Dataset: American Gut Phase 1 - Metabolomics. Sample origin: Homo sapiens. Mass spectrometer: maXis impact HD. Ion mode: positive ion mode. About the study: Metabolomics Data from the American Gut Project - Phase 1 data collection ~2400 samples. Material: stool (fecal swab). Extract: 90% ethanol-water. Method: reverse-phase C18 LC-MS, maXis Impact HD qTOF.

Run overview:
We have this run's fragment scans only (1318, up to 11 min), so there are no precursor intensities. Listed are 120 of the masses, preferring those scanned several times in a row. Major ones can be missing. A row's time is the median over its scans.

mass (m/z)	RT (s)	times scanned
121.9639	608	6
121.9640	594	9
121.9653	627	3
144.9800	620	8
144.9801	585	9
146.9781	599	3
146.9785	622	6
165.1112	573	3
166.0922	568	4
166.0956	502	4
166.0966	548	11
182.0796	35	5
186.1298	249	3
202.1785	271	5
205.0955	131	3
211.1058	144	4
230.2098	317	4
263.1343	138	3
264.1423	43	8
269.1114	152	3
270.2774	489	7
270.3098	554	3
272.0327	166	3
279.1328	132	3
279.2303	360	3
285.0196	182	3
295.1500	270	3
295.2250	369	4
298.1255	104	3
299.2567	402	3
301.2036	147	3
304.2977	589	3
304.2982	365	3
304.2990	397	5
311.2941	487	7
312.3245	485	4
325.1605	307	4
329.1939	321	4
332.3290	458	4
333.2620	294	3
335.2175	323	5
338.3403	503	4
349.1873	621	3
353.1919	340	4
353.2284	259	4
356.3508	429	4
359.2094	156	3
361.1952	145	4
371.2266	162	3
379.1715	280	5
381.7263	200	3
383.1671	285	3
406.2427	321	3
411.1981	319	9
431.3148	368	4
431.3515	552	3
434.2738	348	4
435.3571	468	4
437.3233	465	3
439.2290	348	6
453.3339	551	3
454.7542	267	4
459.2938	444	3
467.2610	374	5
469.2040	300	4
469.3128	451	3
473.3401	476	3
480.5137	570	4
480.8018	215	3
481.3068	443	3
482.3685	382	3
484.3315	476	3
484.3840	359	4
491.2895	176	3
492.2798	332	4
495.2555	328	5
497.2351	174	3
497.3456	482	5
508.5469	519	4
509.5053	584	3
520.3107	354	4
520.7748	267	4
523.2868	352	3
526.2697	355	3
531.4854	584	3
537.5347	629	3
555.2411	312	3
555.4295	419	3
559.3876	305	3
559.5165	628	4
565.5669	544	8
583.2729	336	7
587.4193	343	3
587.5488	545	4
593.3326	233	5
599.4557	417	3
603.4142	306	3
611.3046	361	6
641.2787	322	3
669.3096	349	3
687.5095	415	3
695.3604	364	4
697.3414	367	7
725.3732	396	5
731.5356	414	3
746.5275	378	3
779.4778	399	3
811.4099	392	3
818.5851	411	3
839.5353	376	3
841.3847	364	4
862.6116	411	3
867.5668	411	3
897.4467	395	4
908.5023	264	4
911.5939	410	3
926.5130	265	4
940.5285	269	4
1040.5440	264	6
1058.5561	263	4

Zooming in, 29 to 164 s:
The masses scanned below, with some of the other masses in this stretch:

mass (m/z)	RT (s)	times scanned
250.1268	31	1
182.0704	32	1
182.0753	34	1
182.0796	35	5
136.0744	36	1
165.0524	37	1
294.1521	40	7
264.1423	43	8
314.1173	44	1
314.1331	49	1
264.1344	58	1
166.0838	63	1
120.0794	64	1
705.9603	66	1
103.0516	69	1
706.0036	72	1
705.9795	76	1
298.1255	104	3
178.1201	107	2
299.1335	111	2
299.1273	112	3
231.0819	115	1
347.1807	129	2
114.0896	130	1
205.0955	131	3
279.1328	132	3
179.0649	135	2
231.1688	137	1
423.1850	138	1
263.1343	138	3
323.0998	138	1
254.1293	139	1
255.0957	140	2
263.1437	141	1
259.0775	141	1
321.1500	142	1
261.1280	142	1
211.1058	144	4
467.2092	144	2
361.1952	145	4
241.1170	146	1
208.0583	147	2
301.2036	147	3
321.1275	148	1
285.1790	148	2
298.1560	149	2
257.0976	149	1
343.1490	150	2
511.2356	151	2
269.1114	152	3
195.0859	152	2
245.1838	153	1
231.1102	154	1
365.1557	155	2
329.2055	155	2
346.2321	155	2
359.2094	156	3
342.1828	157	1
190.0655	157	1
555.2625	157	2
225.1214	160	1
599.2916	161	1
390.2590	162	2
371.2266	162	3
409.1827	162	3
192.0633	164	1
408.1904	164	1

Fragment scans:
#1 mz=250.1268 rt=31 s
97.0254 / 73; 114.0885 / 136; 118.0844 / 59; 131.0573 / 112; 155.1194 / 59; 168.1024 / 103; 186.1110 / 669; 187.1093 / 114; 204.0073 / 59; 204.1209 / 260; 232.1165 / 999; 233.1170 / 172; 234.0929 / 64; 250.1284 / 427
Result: Losses from the precursor: H2O to 232.1165, CH2O2 to 204.1209, CH2O2 + H2O to 186.1110.

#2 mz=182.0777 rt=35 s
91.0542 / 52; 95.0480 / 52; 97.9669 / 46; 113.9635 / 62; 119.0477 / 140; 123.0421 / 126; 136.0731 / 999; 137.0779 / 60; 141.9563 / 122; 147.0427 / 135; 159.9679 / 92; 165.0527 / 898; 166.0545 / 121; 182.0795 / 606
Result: Reads as inorganic or metal-containing ion. This scan alone may not settle the call.

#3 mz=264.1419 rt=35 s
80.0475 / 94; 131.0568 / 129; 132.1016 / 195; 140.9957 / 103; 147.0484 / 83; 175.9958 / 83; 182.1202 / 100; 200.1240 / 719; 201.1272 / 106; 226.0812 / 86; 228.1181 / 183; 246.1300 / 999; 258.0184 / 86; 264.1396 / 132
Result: Losses from the precursor: H2O to 246.1300.

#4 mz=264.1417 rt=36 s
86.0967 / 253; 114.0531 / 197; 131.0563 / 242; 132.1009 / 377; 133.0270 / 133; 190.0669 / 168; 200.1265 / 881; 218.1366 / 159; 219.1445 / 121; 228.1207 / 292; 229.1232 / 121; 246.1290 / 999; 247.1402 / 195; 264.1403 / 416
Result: Losses from the precursor: 2 H2O to 228.1207, CH2O2 to 218.1366, CH2O2 + H2O to 200.1265. Fragments with one fitting formula: 86.0967 C5H12N+.

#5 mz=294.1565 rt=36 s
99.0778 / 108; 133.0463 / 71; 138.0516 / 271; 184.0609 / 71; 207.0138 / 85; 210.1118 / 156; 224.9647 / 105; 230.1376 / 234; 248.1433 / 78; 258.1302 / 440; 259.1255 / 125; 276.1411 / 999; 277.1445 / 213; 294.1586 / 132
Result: Best ion formula, uncertain: C12H24NO7+. This scan alone may not settle the call. Much of the strong signal is not assigned to this ion.

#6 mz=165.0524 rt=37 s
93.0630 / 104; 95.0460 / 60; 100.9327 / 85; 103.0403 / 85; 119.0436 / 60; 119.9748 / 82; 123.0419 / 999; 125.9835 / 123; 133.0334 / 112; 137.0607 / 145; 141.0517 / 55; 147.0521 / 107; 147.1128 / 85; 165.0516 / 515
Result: Best ion formula, uncertain: C7H10NaO3+.
Peak formulas, by exact mass: 95.0460 = C4H8NaO+ (C3H2O2 lost); 123.0419 = C5H8NaO2+ (C2H2O lost); 165.0516 = C7H10NaO3+ (precursor)

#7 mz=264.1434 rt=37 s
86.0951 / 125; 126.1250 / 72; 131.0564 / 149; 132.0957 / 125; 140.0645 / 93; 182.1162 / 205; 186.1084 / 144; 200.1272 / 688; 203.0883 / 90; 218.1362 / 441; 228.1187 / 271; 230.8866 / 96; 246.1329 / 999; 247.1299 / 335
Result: Likely formula C11H21NO6 ([M+H]+, ion C11H22NO6+). Likely class: Carboxylic acids and derivatives. This scan alone may not settle the call.
Chance of each structure for C11H21NO6 [M+H]+: CC(C)CC(NCC(=O)C(O)C(O)CO)C(=O)O (17%); CC(C)CC(NCC1(O)OCC(O)C1O)C(=O)O (in silico) (5%); something else (78%)
Peak formulas, by exact mass: 182.1162 = C10H16NO2+; 200.1272 = C10H18NO3+ (CH2O2 + H2O lost); 246.1329 = C11H20NO5+ (H2O lost)

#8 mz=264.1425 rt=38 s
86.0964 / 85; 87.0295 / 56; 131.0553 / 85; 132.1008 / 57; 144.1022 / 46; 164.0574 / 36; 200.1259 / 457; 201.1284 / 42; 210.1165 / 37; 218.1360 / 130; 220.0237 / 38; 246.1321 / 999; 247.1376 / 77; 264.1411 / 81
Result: Likely formula C11H21NO6 ([M+H]+, ion C11H22NO6+). Likely class: Carboxylic acids and derivatives. This scan alone may not settle the call.
Chance of each structure for C11H21NO6 [M+H]+: CC(C)CC(NCC(=O)C(O)C(O)CO)C(=O)O (16%); CC(C)CC(NCC1(O)OCC(O)C1O)C(=O)O (in silico) (4%); something else (80%)
Peak formulas, by exact mass: 86.0964 = C5H12N+; 132.1008 = C6H14NO2+; 144.1022 = C7H14NO2+; 246.1321 = C11H20NO5+ (H2O lost); 264.1411 = C11H22NO6+ (precursor)

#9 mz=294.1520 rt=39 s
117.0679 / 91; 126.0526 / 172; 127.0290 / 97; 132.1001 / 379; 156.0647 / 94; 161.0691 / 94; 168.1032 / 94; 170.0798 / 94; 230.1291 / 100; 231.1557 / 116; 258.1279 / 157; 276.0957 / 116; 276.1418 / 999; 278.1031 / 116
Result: Losses from the precursor: H2O to 276.1418, C6H10O5 to 132.1001.

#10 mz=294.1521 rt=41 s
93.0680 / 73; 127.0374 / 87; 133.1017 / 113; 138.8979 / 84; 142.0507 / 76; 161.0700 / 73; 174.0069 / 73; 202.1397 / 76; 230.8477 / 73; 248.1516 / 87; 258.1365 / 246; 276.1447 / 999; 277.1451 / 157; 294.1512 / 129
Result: Fragments with one fitting formula: 133.1017 C10H13+.

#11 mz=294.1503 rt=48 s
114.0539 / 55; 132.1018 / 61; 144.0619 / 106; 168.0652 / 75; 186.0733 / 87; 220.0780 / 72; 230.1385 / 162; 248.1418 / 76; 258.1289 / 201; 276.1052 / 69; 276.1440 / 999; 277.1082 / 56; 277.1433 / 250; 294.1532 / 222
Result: Losses from the precursor: 2 H2O to 258.1289. Fragments with one fitting formula: 114.0539 C5H8NO2+.

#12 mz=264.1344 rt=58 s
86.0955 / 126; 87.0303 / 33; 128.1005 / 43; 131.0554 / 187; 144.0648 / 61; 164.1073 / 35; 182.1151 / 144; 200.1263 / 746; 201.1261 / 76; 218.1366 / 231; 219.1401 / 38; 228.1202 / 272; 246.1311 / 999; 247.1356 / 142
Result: Fragments with one fitting formula: 144.0648 C6H10NO3+, 86.0955 C5H12N+.

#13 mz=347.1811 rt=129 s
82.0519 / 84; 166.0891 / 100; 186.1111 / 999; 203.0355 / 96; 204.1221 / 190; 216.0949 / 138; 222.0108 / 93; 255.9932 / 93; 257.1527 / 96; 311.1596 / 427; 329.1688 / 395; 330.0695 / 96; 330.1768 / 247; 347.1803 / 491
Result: Losses from the precursor: H2O to 329.1688, 2 H2O to 311.1596. Candidate ion formulas, none certain: C15H27N2O7+, score 0.87. The first would be C15H26N2O7 as [M+H]+. Assuming C15H27N2O7+: assigned ions: 329.1688 C15H25N2O6+, 311.1596 C15H23N2O5+, 204.1221 C9H18NO4+, 186.1111 C9H16NO3+.

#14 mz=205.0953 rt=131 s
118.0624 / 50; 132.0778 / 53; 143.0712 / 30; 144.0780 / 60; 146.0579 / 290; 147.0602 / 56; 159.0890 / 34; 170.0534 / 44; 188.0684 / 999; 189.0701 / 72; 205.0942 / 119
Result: Losses from the precursor: NH3 to 188.0684. Candidate ion formulas, none certain: C9H14N2NaO2+, score 0.27; C9H12F3N2+, score 0.25.

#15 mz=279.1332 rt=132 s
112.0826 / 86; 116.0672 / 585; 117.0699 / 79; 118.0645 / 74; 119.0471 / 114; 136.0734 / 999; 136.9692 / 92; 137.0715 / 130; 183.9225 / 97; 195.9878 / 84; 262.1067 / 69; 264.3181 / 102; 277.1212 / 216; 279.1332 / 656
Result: Tentatively tyrosyl-proline, NC(Cc1ccc(O)cc1)C(=O)N1CCCC1C(=O)O or a related isomer (C14H18N2O4, [M+H]+). Likely class: Carboxylic acids and derivatives.
Chance of each structure for C14H18N2O4 [M+H]+: tyrosyl-proline, NC(Cc1ccc(O)cc1)C(=O)N1CCCC1C(=O)O (43%); something else (57%)
Peak formulas, by exact mass: 118.0645 = C8H8N+; 137.0715 = C7H9N2O+; 262.1067 = C14H16NO4+ (NH3 lost); 279.1332 = C14H19N2O4+ (precursor)

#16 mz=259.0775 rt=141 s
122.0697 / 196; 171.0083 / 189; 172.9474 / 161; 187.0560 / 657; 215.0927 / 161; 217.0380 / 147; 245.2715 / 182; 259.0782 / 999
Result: Best ion formula, uncertain: C8H15N6S2+. This scan alone may not settle the call. Much of the strong signal is not assigned to this ion.

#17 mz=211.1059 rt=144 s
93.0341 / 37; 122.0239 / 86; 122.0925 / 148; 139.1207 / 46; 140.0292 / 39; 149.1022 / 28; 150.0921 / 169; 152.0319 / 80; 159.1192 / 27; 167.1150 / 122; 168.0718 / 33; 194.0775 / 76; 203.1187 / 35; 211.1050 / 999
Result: Losses from the precursor: CO2 to 167.1150, C3H9N to 152.0319.

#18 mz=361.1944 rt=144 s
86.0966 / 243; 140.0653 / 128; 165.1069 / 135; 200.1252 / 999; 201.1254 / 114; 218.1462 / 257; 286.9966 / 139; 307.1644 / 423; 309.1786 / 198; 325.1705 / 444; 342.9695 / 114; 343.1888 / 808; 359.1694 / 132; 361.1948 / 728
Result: Fragments with one fitting formula: 86.0966 C5H12N+.

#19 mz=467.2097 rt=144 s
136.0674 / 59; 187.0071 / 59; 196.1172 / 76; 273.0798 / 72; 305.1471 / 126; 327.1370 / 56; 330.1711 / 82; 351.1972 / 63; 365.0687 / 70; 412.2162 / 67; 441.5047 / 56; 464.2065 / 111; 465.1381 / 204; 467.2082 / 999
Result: Best ion formula, uncertain: C18H36NaO12+. This scan alone may not settle the call.

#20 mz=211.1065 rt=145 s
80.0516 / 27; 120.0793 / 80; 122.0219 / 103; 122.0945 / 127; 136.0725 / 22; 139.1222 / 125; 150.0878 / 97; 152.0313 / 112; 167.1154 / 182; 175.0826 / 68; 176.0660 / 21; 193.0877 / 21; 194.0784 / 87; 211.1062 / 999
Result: Best ion formula, uncertain: C10H15N2O3+. This scan alone may not settle the call.

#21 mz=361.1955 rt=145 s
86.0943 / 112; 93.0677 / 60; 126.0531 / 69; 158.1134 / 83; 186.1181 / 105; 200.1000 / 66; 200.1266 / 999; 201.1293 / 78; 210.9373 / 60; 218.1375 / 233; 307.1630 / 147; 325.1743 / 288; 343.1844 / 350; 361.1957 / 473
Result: Best ion formula, uncertain: C16H29N2O7+. This scan alone may not settle the call.
Peak formulas, by exact mass: 200.1266 = C10H18NO3+; 218.1375 = C10H20NO4+; 307.1630 = C16H23N2O4+ (3 H2O lost); 325.1743 = C16H25N2O5+ (2 H2O lost); 343.1844 = C16H27N2O6+ (H2O lost); 361.1957 = C16H29N2O7+ (precursor)

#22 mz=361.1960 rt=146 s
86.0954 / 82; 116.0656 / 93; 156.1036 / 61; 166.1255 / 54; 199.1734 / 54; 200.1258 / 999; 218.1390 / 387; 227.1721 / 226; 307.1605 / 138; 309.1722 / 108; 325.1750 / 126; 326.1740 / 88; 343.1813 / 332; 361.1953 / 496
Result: Losses from the precursor: 2 H2O to 325.1750. Fragments with one fitting formula: 86.0954 C5H12N+.

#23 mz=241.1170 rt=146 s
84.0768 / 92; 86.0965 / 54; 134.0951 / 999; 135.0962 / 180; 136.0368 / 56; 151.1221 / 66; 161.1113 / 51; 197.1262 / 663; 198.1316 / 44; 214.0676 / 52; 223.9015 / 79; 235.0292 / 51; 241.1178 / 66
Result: Losses from the precursor: CO2 to 197.1262. Fragments with one fitting formula: 151.1221 C9H15N2+, 86.0965 C5H12N+.

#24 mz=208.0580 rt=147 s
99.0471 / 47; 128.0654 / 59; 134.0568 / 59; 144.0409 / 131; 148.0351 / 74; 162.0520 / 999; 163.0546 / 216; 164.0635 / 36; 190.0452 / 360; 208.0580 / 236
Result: Losses from the precursor: CH2O2 to 162.0520, CH2O2 + H2O to 144.0409.

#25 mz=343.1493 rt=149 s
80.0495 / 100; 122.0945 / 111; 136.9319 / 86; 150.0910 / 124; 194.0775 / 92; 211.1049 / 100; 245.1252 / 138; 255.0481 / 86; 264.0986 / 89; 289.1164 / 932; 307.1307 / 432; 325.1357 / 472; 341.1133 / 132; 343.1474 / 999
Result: Losses from the precursor: 3 H2O to 289.1164. Fragments with one fitting formula: 80.0495 C5H6N+.

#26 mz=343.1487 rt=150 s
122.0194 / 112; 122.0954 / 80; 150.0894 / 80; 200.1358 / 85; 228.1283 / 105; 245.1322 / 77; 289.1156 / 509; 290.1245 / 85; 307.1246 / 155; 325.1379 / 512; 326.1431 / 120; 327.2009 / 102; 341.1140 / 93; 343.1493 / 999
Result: Losses from the precursor: H2O to 325.1379, 3 H2O to 289.1156. Fragments with one fitting formula: 122.0954 C8H12N+.

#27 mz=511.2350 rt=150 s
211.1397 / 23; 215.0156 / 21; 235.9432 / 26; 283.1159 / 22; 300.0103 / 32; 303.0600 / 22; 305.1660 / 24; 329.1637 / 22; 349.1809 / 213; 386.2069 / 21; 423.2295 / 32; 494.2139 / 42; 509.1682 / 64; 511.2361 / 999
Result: Best ion formula, uncertain: C20H40NaO13+. Another ion of the same compound would help confirm this.

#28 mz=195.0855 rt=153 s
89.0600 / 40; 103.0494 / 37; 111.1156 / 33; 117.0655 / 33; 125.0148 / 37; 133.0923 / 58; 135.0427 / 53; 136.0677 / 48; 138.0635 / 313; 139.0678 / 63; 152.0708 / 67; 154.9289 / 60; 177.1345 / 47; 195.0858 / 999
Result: Fragments with one fitting formula: 117.0655 C4H9N2O2+, 103.0494 C3H7N2O2+, 89.0600 C4H9O2+.

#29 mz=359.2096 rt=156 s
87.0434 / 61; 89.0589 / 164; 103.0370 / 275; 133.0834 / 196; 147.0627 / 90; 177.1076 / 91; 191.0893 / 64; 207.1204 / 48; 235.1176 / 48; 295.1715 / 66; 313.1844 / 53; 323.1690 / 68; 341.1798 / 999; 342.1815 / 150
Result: Likely magnesium adduct ion: MgC17H35O4S+.

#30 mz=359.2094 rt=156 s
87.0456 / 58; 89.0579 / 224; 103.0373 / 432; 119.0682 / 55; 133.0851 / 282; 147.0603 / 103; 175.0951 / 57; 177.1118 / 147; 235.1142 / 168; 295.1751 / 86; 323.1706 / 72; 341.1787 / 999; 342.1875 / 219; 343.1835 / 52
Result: Likely magnesium adduct ion: MgC17H35O4S+.

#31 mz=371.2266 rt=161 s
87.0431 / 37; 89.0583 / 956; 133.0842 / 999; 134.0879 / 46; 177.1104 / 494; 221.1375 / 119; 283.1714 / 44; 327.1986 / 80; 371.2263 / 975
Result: Ion formula C16H35O9+; adduct and structure open. This scan alone may not settle the call.

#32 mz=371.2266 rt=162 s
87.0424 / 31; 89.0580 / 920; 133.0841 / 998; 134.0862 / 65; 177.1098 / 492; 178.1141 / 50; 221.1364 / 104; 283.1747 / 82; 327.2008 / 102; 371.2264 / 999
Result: Ion formula C16H35O9+; adduct and structure open. This scan alone may not settle the call. Much of the strong signal is not assigned to this ion.

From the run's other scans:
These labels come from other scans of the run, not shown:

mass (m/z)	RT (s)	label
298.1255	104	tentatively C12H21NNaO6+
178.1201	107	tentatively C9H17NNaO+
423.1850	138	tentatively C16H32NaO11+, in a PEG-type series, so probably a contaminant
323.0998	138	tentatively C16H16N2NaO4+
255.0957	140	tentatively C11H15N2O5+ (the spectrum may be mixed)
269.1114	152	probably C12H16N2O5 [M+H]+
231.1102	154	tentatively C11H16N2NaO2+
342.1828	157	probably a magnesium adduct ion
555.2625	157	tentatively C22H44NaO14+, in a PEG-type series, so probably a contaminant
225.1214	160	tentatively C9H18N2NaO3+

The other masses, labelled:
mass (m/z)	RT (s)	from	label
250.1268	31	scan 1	unknown
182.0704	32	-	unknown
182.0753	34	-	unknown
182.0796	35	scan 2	probably an inorganic or metal-containing ion
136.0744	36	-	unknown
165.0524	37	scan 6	tentatively C7H10NaO3+
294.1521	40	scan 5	tentatively C12H24NO7+ (the spectrum may be mixed)
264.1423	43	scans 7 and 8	probably C11H21NO6 [M+H]+
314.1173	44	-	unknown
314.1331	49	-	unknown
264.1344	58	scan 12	unknown
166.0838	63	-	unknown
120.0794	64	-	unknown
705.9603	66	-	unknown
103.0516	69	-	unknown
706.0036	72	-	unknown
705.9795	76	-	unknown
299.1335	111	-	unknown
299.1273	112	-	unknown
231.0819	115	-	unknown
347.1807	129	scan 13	unknown
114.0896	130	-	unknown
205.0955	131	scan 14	unknown
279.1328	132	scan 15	tentatively tyrosyl-proline or an isomer, C14H18N2O4 [M+H]+
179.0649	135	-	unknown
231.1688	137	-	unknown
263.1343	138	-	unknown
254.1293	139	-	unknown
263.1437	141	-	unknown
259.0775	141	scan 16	tentatively C8H15N6S2+ (the spectrum may be mixed)
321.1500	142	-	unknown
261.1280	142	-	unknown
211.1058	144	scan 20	tentatively C10H15N2O3+
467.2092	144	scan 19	tentatively C18H36NaO12+, in a PEG-type series, so probably a contaminant
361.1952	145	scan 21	tentatively C16H29N2O7+
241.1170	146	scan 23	unknown
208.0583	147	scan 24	unknown
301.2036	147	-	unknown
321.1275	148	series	likely a PEG-type polymer or detergent, in a series 44.026 Da apart in neutral mass
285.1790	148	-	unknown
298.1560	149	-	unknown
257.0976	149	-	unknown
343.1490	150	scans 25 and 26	unknown
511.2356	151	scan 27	tentatively C20H40NaO13+, in a PEG-type series, so probably a contaminant
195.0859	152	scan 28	unknown
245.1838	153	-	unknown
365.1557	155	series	likely a PEG-type polymer or detergent, in a series 44.026 Da apart in neutral mass
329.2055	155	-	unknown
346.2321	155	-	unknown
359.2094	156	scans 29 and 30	probably a magnesium adduct ion
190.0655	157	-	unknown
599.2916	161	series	likely a PEG-type polymer or detergent, in a series 44.026 Da apart in neutral mass
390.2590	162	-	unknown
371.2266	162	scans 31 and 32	probably C16H35O9+
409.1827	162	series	likely a PEG-type polymer or detergent, in a series 44.026 Da apart in neutral mass
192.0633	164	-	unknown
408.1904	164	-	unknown